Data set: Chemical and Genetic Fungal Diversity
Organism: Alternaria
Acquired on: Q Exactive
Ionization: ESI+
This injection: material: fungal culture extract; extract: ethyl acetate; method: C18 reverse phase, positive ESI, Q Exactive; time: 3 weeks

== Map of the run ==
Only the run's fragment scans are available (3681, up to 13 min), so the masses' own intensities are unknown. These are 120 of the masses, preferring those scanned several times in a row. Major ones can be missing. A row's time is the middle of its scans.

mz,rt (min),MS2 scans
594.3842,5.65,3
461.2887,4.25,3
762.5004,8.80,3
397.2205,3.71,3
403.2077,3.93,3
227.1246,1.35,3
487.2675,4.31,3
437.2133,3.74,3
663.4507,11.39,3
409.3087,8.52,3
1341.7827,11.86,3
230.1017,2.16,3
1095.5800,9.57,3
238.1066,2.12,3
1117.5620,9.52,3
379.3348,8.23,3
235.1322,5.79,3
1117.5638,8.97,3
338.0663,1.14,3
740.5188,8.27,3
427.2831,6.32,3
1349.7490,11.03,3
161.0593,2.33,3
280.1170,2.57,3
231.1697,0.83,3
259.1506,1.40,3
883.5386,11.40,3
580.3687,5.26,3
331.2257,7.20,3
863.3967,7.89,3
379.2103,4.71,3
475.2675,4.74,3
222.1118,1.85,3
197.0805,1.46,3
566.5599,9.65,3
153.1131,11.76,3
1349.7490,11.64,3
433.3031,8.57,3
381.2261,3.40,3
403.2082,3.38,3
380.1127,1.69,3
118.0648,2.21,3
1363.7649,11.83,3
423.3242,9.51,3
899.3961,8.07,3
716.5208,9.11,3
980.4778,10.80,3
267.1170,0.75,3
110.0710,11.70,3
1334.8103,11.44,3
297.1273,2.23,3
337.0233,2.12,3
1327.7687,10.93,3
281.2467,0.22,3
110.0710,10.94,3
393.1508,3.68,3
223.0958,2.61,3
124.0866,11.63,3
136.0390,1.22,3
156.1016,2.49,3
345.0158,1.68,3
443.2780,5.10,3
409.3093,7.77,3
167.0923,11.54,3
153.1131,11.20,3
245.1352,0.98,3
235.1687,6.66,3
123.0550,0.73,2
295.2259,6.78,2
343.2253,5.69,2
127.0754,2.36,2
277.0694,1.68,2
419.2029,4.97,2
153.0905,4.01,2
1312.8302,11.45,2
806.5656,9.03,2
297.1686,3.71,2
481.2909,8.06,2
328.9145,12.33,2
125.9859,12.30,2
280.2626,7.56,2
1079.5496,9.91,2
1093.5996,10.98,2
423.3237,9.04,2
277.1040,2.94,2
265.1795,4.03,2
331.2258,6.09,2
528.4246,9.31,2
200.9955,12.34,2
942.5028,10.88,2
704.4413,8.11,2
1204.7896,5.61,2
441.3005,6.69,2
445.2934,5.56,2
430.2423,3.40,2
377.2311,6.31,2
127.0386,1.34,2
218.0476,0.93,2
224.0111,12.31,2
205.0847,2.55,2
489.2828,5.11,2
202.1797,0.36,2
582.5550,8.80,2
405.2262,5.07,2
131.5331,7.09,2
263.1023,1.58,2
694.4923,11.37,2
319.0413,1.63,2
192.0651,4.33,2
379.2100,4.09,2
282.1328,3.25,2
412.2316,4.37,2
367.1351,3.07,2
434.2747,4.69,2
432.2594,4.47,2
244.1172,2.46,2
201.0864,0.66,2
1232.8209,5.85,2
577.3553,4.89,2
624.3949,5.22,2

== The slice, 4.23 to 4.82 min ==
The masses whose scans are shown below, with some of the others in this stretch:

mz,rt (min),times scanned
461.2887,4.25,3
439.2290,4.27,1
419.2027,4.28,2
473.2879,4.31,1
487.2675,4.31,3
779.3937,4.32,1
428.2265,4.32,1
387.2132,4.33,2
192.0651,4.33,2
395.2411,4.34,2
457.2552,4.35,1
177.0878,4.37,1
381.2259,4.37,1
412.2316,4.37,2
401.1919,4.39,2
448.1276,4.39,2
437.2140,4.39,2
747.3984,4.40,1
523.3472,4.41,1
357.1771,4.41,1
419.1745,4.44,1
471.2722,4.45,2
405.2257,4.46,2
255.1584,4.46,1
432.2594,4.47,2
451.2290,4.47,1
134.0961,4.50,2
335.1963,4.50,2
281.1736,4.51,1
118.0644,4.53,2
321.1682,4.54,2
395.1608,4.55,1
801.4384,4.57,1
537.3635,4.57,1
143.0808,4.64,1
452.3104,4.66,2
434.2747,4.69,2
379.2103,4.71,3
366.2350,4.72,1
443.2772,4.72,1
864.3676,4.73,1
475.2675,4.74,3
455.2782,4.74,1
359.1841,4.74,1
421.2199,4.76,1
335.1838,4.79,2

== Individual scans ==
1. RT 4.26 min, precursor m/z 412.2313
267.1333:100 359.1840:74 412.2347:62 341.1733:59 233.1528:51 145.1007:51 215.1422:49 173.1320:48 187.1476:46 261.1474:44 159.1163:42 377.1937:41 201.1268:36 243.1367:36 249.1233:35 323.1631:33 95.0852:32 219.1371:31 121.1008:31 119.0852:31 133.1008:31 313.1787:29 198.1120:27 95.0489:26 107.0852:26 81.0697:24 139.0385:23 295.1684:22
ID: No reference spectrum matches. Formula: undetermined. Losses from the precursor: H2O + NH3 to 377.1937. Low-mass fragments fit 173.1320 C13H17+, 159.1163 C12H15+, 145.1007 C11H13+, 139.0385 C7H7O3+, 133.1008 C10H13+, 121.1008 C9H13+, 119.0852 C9H11+, 107.0852 C8H11+, 95.0852 C7H11+, 95.0489 C6H7O+, 81.0697 C6H9+.

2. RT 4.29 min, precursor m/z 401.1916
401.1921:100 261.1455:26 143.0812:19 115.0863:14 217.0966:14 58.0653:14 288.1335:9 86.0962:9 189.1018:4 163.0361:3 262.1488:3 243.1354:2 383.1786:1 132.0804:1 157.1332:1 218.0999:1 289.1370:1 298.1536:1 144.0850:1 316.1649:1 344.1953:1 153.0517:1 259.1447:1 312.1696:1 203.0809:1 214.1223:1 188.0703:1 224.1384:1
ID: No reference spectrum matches. Ranked ion formulas (unconfirmed): C19H25N6O4+ 0.46. Low-mass fragments fit 143.0812 C6H11N2O2+, 132.0804 C9H10N+, 115.0863 C5H11N2O+, 86.0962 C5H12N+, 58.0653 C3H8N+. Commonly read as 86.0962 (leucine or isoleucine immonium), though other structures fit.

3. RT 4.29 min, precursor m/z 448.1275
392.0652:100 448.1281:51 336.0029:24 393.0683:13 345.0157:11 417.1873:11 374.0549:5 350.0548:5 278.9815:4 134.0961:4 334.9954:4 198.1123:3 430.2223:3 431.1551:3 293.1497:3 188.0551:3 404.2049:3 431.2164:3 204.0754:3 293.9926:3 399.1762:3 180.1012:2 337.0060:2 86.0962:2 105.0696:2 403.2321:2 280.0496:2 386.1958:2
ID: Likely metal adduct ion. Confidence 0.50.

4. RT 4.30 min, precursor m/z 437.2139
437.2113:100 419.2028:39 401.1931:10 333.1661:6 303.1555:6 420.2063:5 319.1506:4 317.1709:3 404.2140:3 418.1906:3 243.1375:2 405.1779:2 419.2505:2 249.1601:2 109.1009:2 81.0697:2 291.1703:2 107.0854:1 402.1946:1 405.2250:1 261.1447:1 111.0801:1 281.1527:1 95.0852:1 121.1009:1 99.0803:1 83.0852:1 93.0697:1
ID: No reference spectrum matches. Ranked ion formulas (unconfirmed): C22H28F3N4O2+ 0.09. Losses from the precursor: H2O to 419.2028, 2 H2O to 401.1931.

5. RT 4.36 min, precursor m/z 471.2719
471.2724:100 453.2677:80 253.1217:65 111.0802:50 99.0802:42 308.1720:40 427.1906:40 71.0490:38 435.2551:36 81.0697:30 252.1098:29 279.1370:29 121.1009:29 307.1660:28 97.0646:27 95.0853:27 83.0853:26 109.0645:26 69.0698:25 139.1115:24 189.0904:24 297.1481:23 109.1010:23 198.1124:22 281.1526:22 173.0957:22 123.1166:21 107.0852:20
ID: Composition C28H39O6+; not identified further. Confidence 0.95.
Assigned peaks:
  69.0698 C5H9+
  71.0490 C4H7O+
  81.0697 C6H9+
  83.0853 C6H11+
  95.0853 C7H11+
  97.0646 C6H9O+
  99.0802 C6H11O+
  107.0852 C8H11+
  109.0645 C7H9O+
  109.1010 C8H13+
  111.0802 C7H11O+
  121.1009 C9H13+
  123.1166 C9H15+
  139.1115 C9H15O+
  173.0957 C12H13O+
  189.0904 C12H13O2+
  253.1217 C17H17O2+
  279.1370 C19H19O2+
  281.1526 C19H21O2+
  297.1481 C19H21O3+
  471.2724 C28H39O6+ precursor

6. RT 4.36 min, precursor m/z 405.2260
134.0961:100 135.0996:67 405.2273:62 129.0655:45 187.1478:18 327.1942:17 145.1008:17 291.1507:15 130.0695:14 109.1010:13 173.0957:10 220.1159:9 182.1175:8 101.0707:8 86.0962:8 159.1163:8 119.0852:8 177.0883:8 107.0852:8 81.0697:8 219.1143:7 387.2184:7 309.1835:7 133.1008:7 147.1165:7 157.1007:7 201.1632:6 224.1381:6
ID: Tentative composition C23H33O6+. Some main peaks are unassigned, so the spectrum may be mixed.

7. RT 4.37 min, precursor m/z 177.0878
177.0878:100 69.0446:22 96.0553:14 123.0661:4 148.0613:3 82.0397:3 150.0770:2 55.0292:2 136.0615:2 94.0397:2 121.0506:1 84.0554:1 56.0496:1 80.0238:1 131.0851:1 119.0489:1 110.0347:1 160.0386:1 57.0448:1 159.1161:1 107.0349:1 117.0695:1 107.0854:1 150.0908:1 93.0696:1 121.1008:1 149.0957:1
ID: C7H9N6+; most likely C7H8N6 as [M+H]+. No structure assigned. Confidence 0.75.
Assigned peaks:
  55.0292 C2H3N2+
  56.0496 C3H6N+
  57.0448 C2H5N2+
  69.0446 C3H5N2+
  80.0238 C3H2N3+ (C4H7N3 lost)
  82.0397 C3H4N3+ (C4H5N3 lost)
  84.0554 C3H6N3+ (C4H3N3 lost)
  94.0397 C4H4N3+ (C3H5N3 lost)
  96.0553 C4H6N3+ (C3H3N3 lost)
  121.0506 C5H5N4+ (C2H4N2 lost)
  123.0661 C5H7N4+ (C2H2N2 lost)
  136.0615 C5H6N5+ (C2H3N lost)
  148.0613 C6H6N5+ (CH3N lost)
  150.0770 C6H8N5+ (HCN lost)
  177.0878 C7H9N6+ precursor

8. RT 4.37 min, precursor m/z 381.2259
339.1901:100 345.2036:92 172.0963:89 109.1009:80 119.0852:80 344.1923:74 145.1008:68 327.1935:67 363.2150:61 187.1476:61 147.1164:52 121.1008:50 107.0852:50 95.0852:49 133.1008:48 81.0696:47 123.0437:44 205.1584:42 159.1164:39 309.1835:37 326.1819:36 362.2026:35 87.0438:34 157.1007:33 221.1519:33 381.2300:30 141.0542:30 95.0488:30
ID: C21H33O6+; most likely C21H32O6 as [M+H]+. No structure assigned. Confidence 0.78.
Assigned peaks:
  81.0696 C6H9+
  87.0438 C4H7O2+
  95.0488 C6H7O+
  95.0852 C7H11+
  107.0852 C8H11+
  109.1009 C8H13+
  119.0852 C9H11+
  121.1008 C9H13+
  123.0437 C7H7O2+
  133.1008 C10H13+
  141.0542 C7H9O3+
  145.1008 C11H13+
  147.1164 C11H15+
  157.1007 C12H13+
  159.1164 C12H15+
  187.1476 C14H19+
  205.1584 C14H21O+
  309.1835 C21H25O2+
  327.1935 C21H27O3+ (3 H2O lost)
  363.2150 C21H31O5+ (H2O lost)
  381.2300 C21H33O6+ precursor

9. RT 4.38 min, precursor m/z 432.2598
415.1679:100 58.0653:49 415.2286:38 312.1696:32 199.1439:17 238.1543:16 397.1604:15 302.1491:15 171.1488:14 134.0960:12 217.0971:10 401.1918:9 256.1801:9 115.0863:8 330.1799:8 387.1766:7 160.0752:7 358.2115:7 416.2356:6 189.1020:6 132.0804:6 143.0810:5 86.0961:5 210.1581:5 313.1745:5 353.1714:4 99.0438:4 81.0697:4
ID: Composition C22H34N5O4+; not identified further. Confidence 0.94.
Assigned peaks:
  58.0653 C3H8N+
  86.0961 C5H12N+
  115.0863 C5H11N2O+
  132.0804 C9H10N+
  134.0960 C9H12N+
  143.0810 C6H11N2O2+
  160.0752 C10H10NO+
  171.1488 C9H19N2O+
  189.1020 C11H13N2O+
  199.1439 C10H19N2O2+
  217.0971 C12H13N2O2+
  238.1543 C12H20N3O2+
  256.1801 C16H22N3+
  302.1491 C16H20N3O3+
  312.1696 C18H22N3O2+
  330.1799 C18H24N3O3+
  358.2115 C20H28N3O3+ (C2H6N2O lost)

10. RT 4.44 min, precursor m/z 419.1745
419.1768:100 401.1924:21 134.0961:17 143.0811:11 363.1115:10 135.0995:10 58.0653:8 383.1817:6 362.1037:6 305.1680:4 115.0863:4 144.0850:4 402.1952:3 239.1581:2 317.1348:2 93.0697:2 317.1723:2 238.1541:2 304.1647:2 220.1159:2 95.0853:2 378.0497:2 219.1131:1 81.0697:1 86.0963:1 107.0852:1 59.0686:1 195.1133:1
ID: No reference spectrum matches. Formula: undetermined. Losses from the precursor: C4H8 to 363.1115. Low-mass fragments fit 143.0811 C6H11N2O2+, 134.0961 C9H12N+, 115.0863 C5H11N2O+, 107.0852 C8H11+, 95.0853 C7H11+, 93.0697 C7H9+, 86.0963 C5H12N+, 81.0697 C6H9+, 58.0653 C3H8N+.

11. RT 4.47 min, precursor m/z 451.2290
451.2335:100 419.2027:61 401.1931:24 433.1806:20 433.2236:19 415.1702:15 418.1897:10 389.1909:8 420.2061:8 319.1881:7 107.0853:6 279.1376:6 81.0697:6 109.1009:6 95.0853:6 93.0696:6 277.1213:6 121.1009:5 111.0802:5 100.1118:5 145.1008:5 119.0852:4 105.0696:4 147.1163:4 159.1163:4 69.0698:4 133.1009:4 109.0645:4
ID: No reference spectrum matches. Formula: undetermined. Losses from the precursor: CH4O to 419.2027, C5H8O4 to 319.1881. Low-mass fragments fit 159.1163 C12H15+, 147.1163 C11H15+, 145.1008 C11H13+, 133.1009 C10H13+, 121.1009 C9H13+, 119.0852 C9H11+, 111.0802 C7H11O+, 109.1009 C8H13+, 109.0645 C7H9O+, 107.0853 C8H11+, 105.0696 C8H9+, 100.1118 C6H14N+, 95.0853 C7H11+, 93.0696 C7H9+, 81.0697 C6H9+, 69.0698 C5H9+.

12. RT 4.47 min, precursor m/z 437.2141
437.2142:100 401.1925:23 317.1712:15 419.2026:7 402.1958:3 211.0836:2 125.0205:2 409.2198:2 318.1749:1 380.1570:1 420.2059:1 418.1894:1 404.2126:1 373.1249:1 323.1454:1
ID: [M+Na]+ of C22H30N4O4; probably Tentoxin, CC(C)CC1NC(=O)C(C)N(C)C(=O)CNC(=O)C(=Cc2ccccc2)N(C)C1=O or a near isomer. This scan alone may not settle the call. Confidence 0.75.
Assigned peaks:
  125.0205 C4H6NaO3+
  211.0836 C11H12N2NaO+
  317.1712 C17H26NaO4+
  380.1570 C19H23N3NaO4+ (C3H7N lost)
  409.2198 C21H30N4NaO3+ (CO lost)
  437.2142 C22H30N4NaO4+ precursor

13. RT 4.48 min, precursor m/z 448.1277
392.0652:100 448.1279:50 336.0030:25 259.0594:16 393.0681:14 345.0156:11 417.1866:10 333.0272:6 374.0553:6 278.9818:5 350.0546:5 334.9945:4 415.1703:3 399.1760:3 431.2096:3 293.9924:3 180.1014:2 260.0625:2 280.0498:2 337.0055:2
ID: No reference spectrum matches. Ranked ion formulas (unconfirmed): C18H28NO8P2+ 0.31. Losses from the precursor: C4H8 to 392.0652.

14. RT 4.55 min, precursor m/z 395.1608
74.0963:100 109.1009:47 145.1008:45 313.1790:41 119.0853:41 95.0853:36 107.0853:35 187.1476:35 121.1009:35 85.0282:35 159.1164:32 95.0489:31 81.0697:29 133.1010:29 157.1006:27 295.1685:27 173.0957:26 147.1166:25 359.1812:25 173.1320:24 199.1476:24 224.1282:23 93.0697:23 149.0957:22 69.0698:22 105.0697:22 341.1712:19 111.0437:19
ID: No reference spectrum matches. Formula: undetermined. Low-mass fragments fit 173.1320 C13H17+, 159.1164 C12H15+, 157.1006 C12H13+, 149.0957 C10H13O+, 147.1166 C11H15+, 145.1008 C11H13+, 133.1010 C10H13+, 121.1009 C9H13+, 119.0853 C9H11+, 111.0437 C6H7O2+, 109.1009 C8H13+, 107.0853 C8H11+, 105.0697 C8H9+, 95.0853 C7H11+, 95.0489 C6H7O+, 93.0697 C7H9+, 85.0282 C4H5O2+, 81.0697 C6H9+, 74.0963 C4H12N+, 69.0698 C5H9+.

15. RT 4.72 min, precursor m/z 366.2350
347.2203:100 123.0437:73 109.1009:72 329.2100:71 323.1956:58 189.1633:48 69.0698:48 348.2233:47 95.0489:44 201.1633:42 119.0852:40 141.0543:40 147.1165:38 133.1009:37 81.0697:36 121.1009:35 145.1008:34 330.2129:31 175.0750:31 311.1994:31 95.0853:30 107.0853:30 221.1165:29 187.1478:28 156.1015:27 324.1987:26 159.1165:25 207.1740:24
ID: C21H33O5+; most likely C21H32O5 as [M+H]+. No structure assigned. The selected precursor is its M+1 isotope peak. Confidence 0.74.

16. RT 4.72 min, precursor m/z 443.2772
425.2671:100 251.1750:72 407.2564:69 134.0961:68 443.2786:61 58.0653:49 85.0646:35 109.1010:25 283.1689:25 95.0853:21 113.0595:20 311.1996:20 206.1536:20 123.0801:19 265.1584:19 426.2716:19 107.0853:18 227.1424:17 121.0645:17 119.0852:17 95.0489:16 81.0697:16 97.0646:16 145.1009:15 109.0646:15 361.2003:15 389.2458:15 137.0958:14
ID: C27H39O5+; most likely C27H38O5 as [M+H]+. No structure assigned. This scan alone may not settle the call. Confidence 0.75.
Assigned peaks:
  81.0697 C6H9+
  85.0646 C5H9O+
  95.0489 C6H7O+
  95.0853 C7H11+
  97.0646 C6H9O+
  107.0853 C8H11+
  109.0646 C7H9O+
  109.1010 C8H13+
  113.0595 C6H9O2+
  119.0852 C9H11+
  121.0645 C8H9O+
  123.0801 C8H11O+
  137.0958 C9H13O+
  145.1009 C11H13+
  227.1424 C16H19O+
  265.1584 C19H21O+
  283.1689 C19H23O2+
  311.1996 C21H27O2+
  361.2003 C21H29O5+ (C6H10 lost)
  389.2458 C27H33O2+ (3 H2O lost)
  407.2564 C27H35O3+ (2 H2O lost)
  425.2671 C27H37O4+ (H2O lost)
  443.2786 C27H39O5+ precursor

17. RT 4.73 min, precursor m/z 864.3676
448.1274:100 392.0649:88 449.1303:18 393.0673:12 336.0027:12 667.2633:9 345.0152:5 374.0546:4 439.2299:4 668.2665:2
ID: Tentative composition C48H54N3O12+. Another ion of the same compound would help confirm this. Confidence 0.54.
Assigned peaks:
  448.1274 C27H18N3O4+
  667.2633 C38H39N2O9+

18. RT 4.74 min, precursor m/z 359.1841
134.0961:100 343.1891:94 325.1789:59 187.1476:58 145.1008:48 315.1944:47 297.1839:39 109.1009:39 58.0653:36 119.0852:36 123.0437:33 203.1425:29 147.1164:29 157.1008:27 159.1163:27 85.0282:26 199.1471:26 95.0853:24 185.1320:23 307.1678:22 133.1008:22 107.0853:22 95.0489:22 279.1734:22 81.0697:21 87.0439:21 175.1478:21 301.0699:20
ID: Composition C21H27O5+; not identified further. Confidence 0.99.
Assigned peaks:
  81.0697 C6H9+
  85.0282 C4H5O2+
  87.0439 C4H7O2+
  95.0489 C6H7O+
  95.0853 C7H11+
  107.0853 C8H11+
  109.1009 C8H13+
  119.0852 C9H11+
  123.0437 C7H7O2+
  133.1008 C10H13+
  145.1008 C11H13+
  147.1164 C11H15+
  157.1008 C12H13+
  159.1163 C12H15+
  175.1478 C13H19+
  185.1320 C14H17+
  187.1476 C14H19+
  199.1471 C15H19+
  203.1425 C14H19O+
  279.1734 C20H23O+ (CH4O4 lost)
  297.1839 C20H25O2+ (CH2O3 lost)
  315.1944 C20H27O3+ (CO2 lost)

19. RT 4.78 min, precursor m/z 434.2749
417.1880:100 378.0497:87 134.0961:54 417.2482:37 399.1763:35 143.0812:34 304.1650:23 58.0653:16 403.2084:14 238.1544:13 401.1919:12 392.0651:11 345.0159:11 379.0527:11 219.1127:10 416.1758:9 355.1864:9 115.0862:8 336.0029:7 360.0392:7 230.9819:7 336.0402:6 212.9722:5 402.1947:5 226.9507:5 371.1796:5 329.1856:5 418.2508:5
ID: C22H36N5O4+; most likely C22H32N4O4 as [M+NH4]+. No structure assigned. Some main peaks are unassigned, so the spectrum may be mixed.

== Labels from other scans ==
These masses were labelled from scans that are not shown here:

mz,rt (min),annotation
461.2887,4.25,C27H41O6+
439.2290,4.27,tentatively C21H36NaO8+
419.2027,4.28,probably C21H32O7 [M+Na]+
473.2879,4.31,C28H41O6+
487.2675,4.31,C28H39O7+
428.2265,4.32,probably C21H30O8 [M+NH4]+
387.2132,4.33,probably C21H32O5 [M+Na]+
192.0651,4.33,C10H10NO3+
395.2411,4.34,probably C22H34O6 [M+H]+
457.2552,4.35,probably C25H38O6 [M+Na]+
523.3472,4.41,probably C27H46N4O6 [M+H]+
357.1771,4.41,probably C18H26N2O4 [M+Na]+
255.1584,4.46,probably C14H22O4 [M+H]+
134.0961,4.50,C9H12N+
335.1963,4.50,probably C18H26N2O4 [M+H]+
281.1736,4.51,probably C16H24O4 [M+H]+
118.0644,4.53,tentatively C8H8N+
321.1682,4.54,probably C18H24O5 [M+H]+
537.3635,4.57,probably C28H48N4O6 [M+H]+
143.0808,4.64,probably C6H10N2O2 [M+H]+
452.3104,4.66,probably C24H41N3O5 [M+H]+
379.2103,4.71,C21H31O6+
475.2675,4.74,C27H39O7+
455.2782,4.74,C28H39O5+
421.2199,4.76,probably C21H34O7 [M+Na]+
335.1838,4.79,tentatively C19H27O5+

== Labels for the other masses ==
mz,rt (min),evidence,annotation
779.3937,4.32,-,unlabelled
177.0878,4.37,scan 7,probably C7H8N6 [M+H]+
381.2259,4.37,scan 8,probably C21H32O6 [M+H]+
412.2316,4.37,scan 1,unlabelled
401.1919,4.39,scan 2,unlabelled
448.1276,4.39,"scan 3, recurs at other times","probably a metal adduct ion (perhaps background, or a peak's tail)"
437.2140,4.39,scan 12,"likely Tentoxin or an isomer, C22H30N4O4 [M+Na]+"
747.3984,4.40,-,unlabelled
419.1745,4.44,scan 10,unlabelled
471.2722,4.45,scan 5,C28H39O6+
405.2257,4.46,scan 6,tentatively C23H33O6+ (the spectrum may be mixed)
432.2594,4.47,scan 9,C22H34N5O4+
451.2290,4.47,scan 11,unlabelled
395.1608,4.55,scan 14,unlabelled
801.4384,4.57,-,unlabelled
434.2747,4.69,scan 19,probably C22H32N4O4 [M+NH4]+ (the spectrum may be mixed)
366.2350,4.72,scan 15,perhaps an isotope peak of C21H33O5+
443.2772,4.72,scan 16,probably C27H38O5 [M+H]+
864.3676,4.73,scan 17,tentatively C48H54N3O12+
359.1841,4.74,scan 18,C21H27O5+